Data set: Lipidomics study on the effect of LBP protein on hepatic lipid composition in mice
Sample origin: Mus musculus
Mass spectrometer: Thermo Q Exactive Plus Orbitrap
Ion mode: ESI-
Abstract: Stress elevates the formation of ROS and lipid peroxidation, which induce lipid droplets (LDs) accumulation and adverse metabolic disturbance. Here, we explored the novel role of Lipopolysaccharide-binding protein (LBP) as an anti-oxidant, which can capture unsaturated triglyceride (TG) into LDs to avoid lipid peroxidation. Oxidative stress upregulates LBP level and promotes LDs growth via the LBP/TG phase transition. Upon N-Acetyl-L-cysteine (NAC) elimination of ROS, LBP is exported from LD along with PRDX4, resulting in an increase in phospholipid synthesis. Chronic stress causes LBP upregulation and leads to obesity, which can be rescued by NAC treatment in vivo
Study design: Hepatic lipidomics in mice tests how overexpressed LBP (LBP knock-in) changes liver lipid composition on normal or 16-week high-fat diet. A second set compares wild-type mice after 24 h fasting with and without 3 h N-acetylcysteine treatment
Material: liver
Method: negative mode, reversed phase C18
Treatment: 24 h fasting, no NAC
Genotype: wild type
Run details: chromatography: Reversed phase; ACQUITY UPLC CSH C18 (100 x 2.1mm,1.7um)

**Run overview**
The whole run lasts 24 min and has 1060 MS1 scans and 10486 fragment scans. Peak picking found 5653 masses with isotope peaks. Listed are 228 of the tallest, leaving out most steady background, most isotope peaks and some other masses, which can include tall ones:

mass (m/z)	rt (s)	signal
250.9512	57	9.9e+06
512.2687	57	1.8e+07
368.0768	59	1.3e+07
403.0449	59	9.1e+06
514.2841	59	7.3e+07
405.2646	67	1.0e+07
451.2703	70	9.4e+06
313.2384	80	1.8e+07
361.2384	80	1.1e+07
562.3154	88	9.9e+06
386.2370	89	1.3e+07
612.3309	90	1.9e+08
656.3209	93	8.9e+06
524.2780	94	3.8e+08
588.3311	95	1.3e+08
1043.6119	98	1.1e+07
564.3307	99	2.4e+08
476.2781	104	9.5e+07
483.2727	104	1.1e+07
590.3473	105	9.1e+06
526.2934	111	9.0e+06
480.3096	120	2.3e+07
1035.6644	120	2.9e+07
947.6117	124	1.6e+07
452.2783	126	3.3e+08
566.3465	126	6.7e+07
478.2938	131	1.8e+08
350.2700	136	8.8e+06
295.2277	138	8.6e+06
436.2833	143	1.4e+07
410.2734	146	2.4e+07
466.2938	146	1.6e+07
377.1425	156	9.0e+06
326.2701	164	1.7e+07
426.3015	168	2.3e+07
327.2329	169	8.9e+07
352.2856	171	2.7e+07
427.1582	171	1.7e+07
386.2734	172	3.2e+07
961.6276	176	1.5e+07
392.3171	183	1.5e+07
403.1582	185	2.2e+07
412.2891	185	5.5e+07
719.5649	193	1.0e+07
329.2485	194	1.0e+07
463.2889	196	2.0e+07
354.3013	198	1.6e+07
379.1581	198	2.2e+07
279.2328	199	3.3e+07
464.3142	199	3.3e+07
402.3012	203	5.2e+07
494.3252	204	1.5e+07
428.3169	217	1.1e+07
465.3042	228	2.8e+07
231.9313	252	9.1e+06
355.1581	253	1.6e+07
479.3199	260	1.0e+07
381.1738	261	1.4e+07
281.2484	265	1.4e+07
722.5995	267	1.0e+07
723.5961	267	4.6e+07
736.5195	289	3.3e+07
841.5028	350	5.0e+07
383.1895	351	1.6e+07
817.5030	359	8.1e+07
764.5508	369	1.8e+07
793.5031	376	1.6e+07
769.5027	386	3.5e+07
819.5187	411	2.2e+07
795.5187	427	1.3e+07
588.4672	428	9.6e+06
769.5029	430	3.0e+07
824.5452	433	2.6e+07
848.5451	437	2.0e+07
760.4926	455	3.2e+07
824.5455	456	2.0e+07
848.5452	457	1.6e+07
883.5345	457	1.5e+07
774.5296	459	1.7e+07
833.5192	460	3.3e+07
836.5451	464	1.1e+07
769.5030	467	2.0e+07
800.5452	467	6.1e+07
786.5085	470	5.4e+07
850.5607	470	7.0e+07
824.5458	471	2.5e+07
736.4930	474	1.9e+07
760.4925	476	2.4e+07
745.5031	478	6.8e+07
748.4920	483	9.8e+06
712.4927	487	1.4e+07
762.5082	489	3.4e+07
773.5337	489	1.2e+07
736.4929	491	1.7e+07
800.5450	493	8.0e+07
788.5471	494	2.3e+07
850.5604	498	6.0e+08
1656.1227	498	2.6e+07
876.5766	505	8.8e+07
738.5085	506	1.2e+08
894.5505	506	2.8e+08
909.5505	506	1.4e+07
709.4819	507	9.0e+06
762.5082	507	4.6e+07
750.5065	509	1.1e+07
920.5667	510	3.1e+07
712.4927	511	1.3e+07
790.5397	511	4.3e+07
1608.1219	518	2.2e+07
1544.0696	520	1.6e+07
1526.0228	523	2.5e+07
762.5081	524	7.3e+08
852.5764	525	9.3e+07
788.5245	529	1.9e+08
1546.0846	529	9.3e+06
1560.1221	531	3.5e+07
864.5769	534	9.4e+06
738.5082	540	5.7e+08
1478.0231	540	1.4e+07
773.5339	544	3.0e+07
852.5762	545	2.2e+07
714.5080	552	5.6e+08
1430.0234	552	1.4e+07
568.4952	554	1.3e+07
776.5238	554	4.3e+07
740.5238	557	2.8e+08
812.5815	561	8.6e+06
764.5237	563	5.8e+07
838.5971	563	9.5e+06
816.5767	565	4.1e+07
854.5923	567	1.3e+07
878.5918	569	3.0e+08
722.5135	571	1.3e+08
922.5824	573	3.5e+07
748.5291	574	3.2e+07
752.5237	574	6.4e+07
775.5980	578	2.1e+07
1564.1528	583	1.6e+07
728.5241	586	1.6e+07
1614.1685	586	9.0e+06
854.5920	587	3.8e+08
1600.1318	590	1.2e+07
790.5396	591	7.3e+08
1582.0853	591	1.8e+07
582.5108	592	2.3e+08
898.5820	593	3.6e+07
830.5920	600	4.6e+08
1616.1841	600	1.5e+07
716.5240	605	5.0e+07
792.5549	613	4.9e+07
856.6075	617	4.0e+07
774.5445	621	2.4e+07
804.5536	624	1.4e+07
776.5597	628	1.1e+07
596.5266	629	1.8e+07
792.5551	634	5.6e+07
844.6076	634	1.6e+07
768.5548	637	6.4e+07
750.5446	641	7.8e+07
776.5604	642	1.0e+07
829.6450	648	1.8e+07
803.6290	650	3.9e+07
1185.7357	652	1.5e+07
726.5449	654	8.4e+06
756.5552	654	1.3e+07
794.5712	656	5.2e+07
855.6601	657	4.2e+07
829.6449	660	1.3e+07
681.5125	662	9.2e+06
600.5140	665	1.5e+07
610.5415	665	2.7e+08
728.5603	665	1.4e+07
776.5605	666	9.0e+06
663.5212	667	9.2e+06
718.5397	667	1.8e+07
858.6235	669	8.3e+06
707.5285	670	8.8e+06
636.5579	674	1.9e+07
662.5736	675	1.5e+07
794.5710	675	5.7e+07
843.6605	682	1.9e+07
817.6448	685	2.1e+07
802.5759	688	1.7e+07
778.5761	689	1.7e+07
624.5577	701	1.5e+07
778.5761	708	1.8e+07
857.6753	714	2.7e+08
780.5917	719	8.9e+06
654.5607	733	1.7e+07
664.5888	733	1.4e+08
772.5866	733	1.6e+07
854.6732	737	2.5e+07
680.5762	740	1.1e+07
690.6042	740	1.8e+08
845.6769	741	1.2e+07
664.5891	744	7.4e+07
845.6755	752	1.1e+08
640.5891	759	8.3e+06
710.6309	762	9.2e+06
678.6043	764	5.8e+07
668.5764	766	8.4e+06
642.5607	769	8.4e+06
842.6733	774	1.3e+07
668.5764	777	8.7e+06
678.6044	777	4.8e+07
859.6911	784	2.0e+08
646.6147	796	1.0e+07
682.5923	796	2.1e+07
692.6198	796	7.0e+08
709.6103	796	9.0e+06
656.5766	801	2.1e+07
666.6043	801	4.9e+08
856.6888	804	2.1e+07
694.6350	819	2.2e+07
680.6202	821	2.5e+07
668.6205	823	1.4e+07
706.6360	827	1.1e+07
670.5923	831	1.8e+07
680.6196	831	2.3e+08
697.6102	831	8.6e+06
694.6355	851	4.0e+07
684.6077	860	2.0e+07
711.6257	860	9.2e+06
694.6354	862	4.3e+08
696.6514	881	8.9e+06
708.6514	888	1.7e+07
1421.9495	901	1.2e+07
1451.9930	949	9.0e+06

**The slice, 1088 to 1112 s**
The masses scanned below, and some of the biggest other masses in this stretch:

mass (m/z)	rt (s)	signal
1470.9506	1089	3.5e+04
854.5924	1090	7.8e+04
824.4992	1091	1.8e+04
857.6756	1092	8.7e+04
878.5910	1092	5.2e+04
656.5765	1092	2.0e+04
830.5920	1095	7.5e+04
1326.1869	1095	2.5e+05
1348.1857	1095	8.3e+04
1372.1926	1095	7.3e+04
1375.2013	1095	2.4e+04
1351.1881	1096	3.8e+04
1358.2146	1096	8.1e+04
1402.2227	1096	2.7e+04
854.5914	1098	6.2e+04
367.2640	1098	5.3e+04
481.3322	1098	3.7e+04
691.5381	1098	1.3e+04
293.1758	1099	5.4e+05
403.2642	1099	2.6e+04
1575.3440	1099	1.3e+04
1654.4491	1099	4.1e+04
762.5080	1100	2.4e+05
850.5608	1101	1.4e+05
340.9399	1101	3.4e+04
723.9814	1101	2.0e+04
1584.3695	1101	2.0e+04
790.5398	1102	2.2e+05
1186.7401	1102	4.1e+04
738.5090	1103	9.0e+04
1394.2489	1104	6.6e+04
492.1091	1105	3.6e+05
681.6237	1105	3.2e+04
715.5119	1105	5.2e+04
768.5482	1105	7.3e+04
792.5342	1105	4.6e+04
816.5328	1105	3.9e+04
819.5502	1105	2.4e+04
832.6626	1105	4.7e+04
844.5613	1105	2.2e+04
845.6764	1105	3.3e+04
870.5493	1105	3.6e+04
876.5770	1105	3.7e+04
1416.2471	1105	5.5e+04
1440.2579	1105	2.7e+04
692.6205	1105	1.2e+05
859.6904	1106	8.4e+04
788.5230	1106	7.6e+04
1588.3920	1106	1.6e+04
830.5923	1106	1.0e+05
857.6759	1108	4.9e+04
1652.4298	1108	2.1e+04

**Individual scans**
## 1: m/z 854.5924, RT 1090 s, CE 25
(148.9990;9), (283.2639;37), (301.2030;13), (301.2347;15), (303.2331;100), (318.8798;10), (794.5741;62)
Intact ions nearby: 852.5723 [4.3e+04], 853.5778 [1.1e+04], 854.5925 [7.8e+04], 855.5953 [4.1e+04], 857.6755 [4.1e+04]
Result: Lipid: PC 18:0_20:4 (C46H84NO8P, [M+HCOO]-).
Peak assignments: 303.2331 C20H31O2-; 283.2639 C18H35O2-

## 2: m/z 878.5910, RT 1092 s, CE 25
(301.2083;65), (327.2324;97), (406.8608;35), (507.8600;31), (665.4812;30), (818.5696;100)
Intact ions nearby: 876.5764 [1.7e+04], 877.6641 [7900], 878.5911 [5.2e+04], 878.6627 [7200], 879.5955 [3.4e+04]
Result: Ion formula C49H85NO10P-; adduct and structure open.
Peak assignments: 818.5696 C47H81NO8P- loss of C2H4O2; 327.2324 C22H31O2-

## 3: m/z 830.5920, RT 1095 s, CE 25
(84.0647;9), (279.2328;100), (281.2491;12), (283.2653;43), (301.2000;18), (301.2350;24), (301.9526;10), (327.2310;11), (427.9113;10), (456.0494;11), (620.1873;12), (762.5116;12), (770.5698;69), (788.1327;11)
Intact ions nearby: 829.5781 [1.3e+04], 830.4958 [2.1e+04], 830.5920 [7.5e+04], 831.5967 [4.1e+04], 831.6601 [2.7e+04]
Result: Lipid: PC 18:0_18:2 (C44H84NO8P, [M+HCOO]-).
Peak assignments: 770.5698 C43H81NO8P- loss of C2H4O2; 327.2310 C15H36O5P-; 281.2491 C18H33O2-; 279.2328 C18H31O2-

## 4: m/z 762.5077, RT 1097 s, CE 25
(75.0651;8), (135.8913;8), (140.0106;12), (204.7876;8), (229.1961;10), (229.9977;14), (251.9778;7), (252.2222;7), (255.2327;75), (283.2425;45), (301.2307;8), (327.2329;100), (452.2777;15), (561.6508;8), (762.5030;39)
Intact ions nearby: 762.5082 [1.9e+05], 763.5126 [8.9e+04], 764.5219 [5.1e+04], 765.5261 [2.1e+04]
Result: [M-H]- of PE 16:0_22:6, C43H74NO8P (rule-based lipid annotation). Chain lengths come from the fragments; sn-positions and double-bond positions are open.
Peak assignments: 762.5030 C43H73NO8P- precursor; 452.2777 C21H43NO7P-; 327.2329 C22H31O2-; 283.2425 C21H31-; 255.2327 C16H31O2-; 229.9977 C8H7O6P-•; 229.1961 C17H25-; 140.0106 C6H4O4-•

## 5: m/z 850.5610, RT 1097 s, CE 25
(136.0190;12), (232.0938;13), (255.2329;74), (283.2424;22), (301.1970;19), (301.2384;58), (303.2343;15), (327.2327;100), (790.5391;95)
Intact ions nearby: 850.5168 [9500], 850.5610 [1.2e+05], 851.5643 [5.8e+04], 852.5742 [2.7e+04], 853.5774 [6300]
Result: The fragments point to phosphatidylcholine: PC 16:0_22:6, C46H80NO8P, [M+HCOO]-.
Peak assignments: 790.5391 C45H77NO8P- loss of C2H4O2; 327.2327 C22H31O2-; 301.2384 C17H33O4-; 283.2424 C21H31-; 255.2329 C16H31O2-

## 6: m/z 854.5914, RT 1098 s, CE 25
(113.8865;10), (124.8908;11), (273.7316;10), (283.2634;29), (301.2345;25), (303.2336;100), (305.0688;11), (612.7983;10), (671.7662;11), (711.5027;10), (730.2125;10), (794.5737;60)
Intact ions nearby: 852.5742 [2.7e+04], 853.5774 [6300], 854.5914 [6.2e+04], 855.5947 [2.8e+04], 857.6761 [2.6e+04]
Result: [M+HCOO]- of PC 18:0_20:4, C46H84NO8P (rule-based lipid annotation). Double-bond positions are not determined.
Peak assignments: 305.0688 C18H11NO4-•; 303.2336 C20H31O2-; 283.2634 C18H35O2-

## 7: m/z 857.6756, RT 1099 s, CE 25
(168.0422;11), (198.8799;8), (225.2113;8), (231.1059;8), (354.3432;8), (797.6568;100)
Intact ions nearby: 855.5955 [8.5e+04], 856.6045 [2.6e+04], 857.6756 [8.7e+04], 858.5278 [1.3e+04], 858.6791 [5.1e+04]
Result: SM 42:2;O2, C47H93N2O6P, [M+HCOO]-; sphingomyelin by its class-specific fragments.
Peak assignments: 168.0422 C4H11NO4P-

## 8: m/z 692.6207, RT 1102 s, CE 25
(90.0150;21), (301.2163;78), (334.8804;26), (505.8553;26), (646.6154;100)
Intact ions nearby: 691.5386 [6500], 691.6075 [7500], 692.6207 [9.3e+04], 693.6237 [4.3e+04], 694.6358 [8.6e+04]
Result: Ion formula C43H82NO5-; adduct and structure open.
Peak assignments: 646.6154 C42H80NO3- loss of CH2O2; 301.2163 C20H29O2-

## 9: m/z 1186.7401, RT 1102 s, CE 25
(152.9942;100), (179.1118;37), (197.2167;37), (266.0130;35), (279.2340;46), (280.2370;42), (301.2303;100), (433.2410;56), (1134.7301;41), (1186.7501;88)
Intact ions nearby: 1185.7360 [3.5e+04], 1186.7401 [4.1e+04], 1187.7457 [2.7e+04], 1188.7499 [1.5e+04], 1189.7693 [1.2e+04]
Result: Best ion formula, uncertain: C63H111O16P2-. The selected precursor is its M+1 isotope peak.

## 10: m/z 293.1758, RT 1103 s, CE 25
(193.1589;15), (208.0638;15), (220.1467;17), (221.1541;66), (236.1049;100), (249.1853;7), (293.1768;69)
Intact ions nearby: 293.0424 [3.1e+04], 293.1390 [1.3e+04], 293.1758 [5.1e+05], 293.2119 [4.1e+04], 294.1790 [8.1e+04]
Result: Ion formula C17H25O4-; adduct and structure open.
Peak assignments: 293.1768 C17H25O4- precursor; 249.1853 C16H25O2- loss of CO2; 236.1049 C13H16O4-•; 221.1541 C14H21O2- loss of C3H4O2; 220.1467 C14H20O2-•; 193.1589 C13H21O-

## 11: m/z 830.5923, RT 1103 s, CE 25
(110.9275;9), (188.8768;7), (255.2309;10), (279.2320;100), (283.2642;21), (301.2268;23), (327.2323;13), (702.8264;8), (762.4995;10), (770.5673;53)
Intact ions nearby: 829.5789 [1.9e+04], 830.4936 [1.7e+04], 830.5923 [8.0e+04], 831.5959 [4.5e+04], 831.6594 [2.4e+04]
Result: The fragments point to phosphatidylcholine: PC 18:0_18:2, C44H84NO8P, [M+HCOO]-.
Peak assignments: 327.2323 C22H31O2-; 283.2642 C18H35O2-; 279.2320 C18H31O2-

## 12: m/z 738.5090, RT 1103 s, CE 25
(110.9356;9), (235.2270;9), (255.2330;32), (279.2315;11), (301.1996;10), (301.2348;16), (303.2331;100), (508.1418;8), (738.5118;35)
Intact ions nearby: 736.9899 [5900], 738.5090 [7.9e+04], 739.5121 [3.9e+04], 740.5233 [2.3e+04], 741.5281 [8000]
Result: Ion C41H73NO8P-, likely [M-H]- of C41H74NO8P; structure open.
Peak assignments: 738.5118 C41H73NO8P- precursor; 303.2331 C20H31O2-; 255.2330 C16H31O2-

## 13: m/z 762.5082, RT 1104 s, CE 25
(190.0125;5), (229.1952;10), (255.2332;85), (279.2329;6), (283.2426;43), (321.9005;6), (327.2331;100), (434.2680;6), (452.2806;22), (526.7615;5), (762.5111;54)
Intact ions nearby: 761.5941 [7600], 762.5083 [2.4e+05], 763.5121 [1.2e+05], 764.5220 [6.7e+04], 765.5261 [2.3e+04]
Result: [M-H]- of PE 38:6, C43H74NO8P.
Peak assignments: 762.5111 C43H73NO8P- precursor; 452.2806 C28H38NO4-; 434.2680 C21H41NO6P-; 327.2331 C22H31O2-; 283.2426 C21H31-; 279.2329 C18H31O2-; 255.2332 C16H31O2-; 229.1952 C17H25-; 190.0125 C2H9NO7P-

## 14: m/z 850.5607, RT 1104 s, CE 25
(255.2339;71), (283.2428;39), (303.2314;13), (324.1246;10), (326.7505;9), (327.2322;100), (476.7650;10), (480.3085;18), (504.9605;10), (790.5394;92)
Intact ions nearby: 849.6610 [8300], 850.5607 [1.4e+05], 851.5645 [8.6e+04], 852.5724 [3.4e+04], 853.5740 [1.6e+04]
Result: Level 3: PC 16:0_22:6 | C46H80NO8P | [M+HCOO]-.
Peak assignments: 790.5394 C45H77NO8P- loss of C2H4O2; 480.3085 C23H47NO7P-; 327.2322 C22H31O2-; 324.1246 C19H18NO4-; 283.2428 C21H31-

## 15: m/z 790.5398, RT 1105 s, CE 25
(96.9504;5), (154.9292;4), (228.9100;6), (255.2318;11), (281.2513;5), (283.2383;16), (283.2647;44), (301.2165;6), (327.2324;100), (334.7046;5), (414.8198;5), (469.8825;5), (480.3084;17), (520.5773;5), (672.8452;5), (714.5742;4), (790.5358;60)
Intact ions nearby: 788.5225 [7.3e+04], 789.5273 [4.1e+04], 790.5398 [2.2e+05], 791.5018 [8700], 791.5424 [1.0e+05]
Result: Ion C45H77NO8P-, likely [M-H]- of C45H78NO8P; structure open. Likely class: Glycerophospholipids.
Peak assignments: 790.5358 C45H77NO8P- precursor; 480.3084 C23H47NO7P-; 327.2324 C22H31O2-; 301.2165 C20H29O2-; 283.2647 C18H35O2-; 255.2318 C16H31O2-

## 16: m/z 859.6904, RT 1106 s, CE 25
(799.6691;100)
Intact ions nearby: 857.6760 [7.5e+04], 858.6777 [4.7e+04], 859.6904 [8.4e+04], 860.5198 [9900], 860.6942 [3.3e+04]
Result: [M+HCOO]- of SM 42:1;O2, C47H95N2O6P (rule-based lipid annotation).
Peak assignments: 799.6691 C46H92N2O6P- loss of C2H4O2

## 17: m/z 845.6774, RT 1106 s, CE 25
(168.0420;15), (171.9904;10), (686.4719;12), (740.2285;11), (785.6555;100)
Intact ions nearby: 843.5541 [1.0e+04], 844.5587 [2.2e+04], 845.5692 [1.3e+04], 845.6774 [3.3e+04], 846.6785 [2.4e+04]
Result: Level 3: SM 41:1;O2 | C46H93N2O6P | [M+HCOO]-.
Peak assignments: 785.6555 C45H90N2O6P- loss of C2H4O2; 168.0420 C4H11NO4P-

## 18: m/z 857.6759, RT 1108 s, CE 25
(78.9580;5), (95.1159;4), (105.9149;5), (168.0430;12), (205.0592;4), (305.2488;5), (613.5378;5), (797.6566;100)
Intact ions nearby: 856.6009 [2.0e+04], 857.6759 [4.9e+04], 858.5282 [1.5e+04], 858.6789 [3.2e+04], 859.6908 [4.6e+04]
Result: [M+HCOO]- of SM 42:2;O2, C47H93N2O6P (rule-based lipid annotation).
Peak assignments: 305.2488 C20H33O2-; 205.0592 C3H14N2O6P-; 168.0430 C4H11NO4P-

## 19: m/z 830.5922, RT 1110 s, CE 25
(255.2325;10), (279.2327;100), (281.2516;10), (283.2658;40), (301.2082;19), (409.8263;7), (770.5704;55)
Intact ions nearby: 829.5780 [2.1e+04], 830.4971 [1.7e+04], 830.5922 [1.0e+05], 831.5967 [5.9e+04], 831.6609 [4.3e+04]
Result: Ion C45H85NO10P-, likely [M+HCOO]- of C44H84NO8P; structure open.
Peak assignments: 770.5704 C43H81NO8P- loss of C2H4O2; 279.2327 C18H31O2-; 255.2325 C16H31O2-

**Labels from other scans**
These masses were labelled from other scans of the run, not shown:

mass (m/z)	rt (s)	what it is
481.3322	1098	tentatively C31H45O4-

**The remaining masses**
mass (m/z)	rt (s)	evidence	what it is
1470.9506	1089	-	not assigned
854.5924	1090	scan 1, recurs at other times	PC 18:0_20:4, C46H84NO8P [M+HCOO]- (perhaps background, or a peak's tail)
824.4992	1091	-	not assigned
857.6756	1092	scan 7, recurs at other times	SM 42:2;O2, C47H93N2O6P [M+HCOO]- (perhaps background, or a peak's tail)
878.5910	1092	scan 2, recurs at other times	C49H85NO10P- (perhaps background, or a peak's tail)
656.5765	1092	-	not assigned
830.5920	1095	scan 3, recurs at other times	PC 18:0_18:2, C44H84NO8P [M+HCOO]- (perhaps background, or a peak's tail)
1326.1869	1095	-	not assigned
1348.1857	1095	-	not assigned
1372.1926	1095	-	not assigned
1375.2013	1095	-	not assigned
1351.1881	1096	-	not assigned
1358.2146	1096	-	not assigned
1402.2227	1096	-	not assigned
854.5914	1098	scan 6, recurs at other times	PC 18:0_20:4, C46H84NO8P [M+HCOO]- (perhaps background, or a peak's tail)
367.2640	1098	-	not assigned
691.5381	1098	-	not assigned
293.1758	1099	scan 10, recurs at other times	C17H25O4- (perhaps background, or a peak's tail)
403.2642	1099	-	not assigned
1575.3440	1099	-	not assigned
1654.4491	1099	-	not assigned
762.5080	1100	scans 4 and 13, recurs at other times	PE 16:0_22:6, C43H74NO8P [M-H]- (perhaps background, or a peak's tail)
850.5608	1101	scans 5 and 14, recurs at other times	PC 16:0_22:6, C46H80NO8P [M+HCOO]- (perhaps background, or a peak's tail)
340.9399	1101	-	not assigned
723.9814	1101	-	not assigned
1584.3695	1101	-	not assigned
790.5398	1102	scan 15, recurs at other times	probably C45H78NO8P [M-H]- (perhaps background, or a peak's tail)
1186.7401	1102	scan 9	perhaps an isotope peak of C63H111O16P2-
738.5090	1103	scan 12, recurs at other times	probably C41H74NO8P [M-H]- (perhaps background, or a peak's tail)
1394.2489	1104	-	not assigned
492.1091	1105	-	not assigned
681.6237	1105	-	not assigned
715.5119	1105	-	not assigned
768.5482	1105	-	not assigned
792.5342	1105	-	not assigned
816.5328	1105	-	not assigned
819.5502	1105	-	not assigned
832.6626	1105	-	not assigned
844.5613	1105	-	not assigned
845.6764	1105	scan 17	SM 41:1;O2, C46H93N2O6P [M+HCOO]-
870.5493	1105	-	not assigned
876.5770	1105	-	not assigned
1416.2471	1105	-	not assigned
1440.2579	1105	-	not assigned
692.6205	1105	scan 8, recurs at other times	C43H82NO5- (perhaps background, or a peak's tail)
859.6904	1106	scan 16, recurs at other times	SM 42:1;O2, C47H95N2O6P [M+HCOO]- (perhaps background, or a peak's tail)
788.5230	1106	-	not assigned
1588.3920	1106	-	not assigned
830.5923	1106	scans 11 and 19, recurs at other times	PC 18:0_18:2, C44H84NO8P [M+HCOO]- (perhaps background, or a peak's tail)
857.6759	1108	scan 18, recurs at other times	SM 42:2;O2, C47H93N2O6P [M+HCOO]- (perhaps background, or a peak's tail)
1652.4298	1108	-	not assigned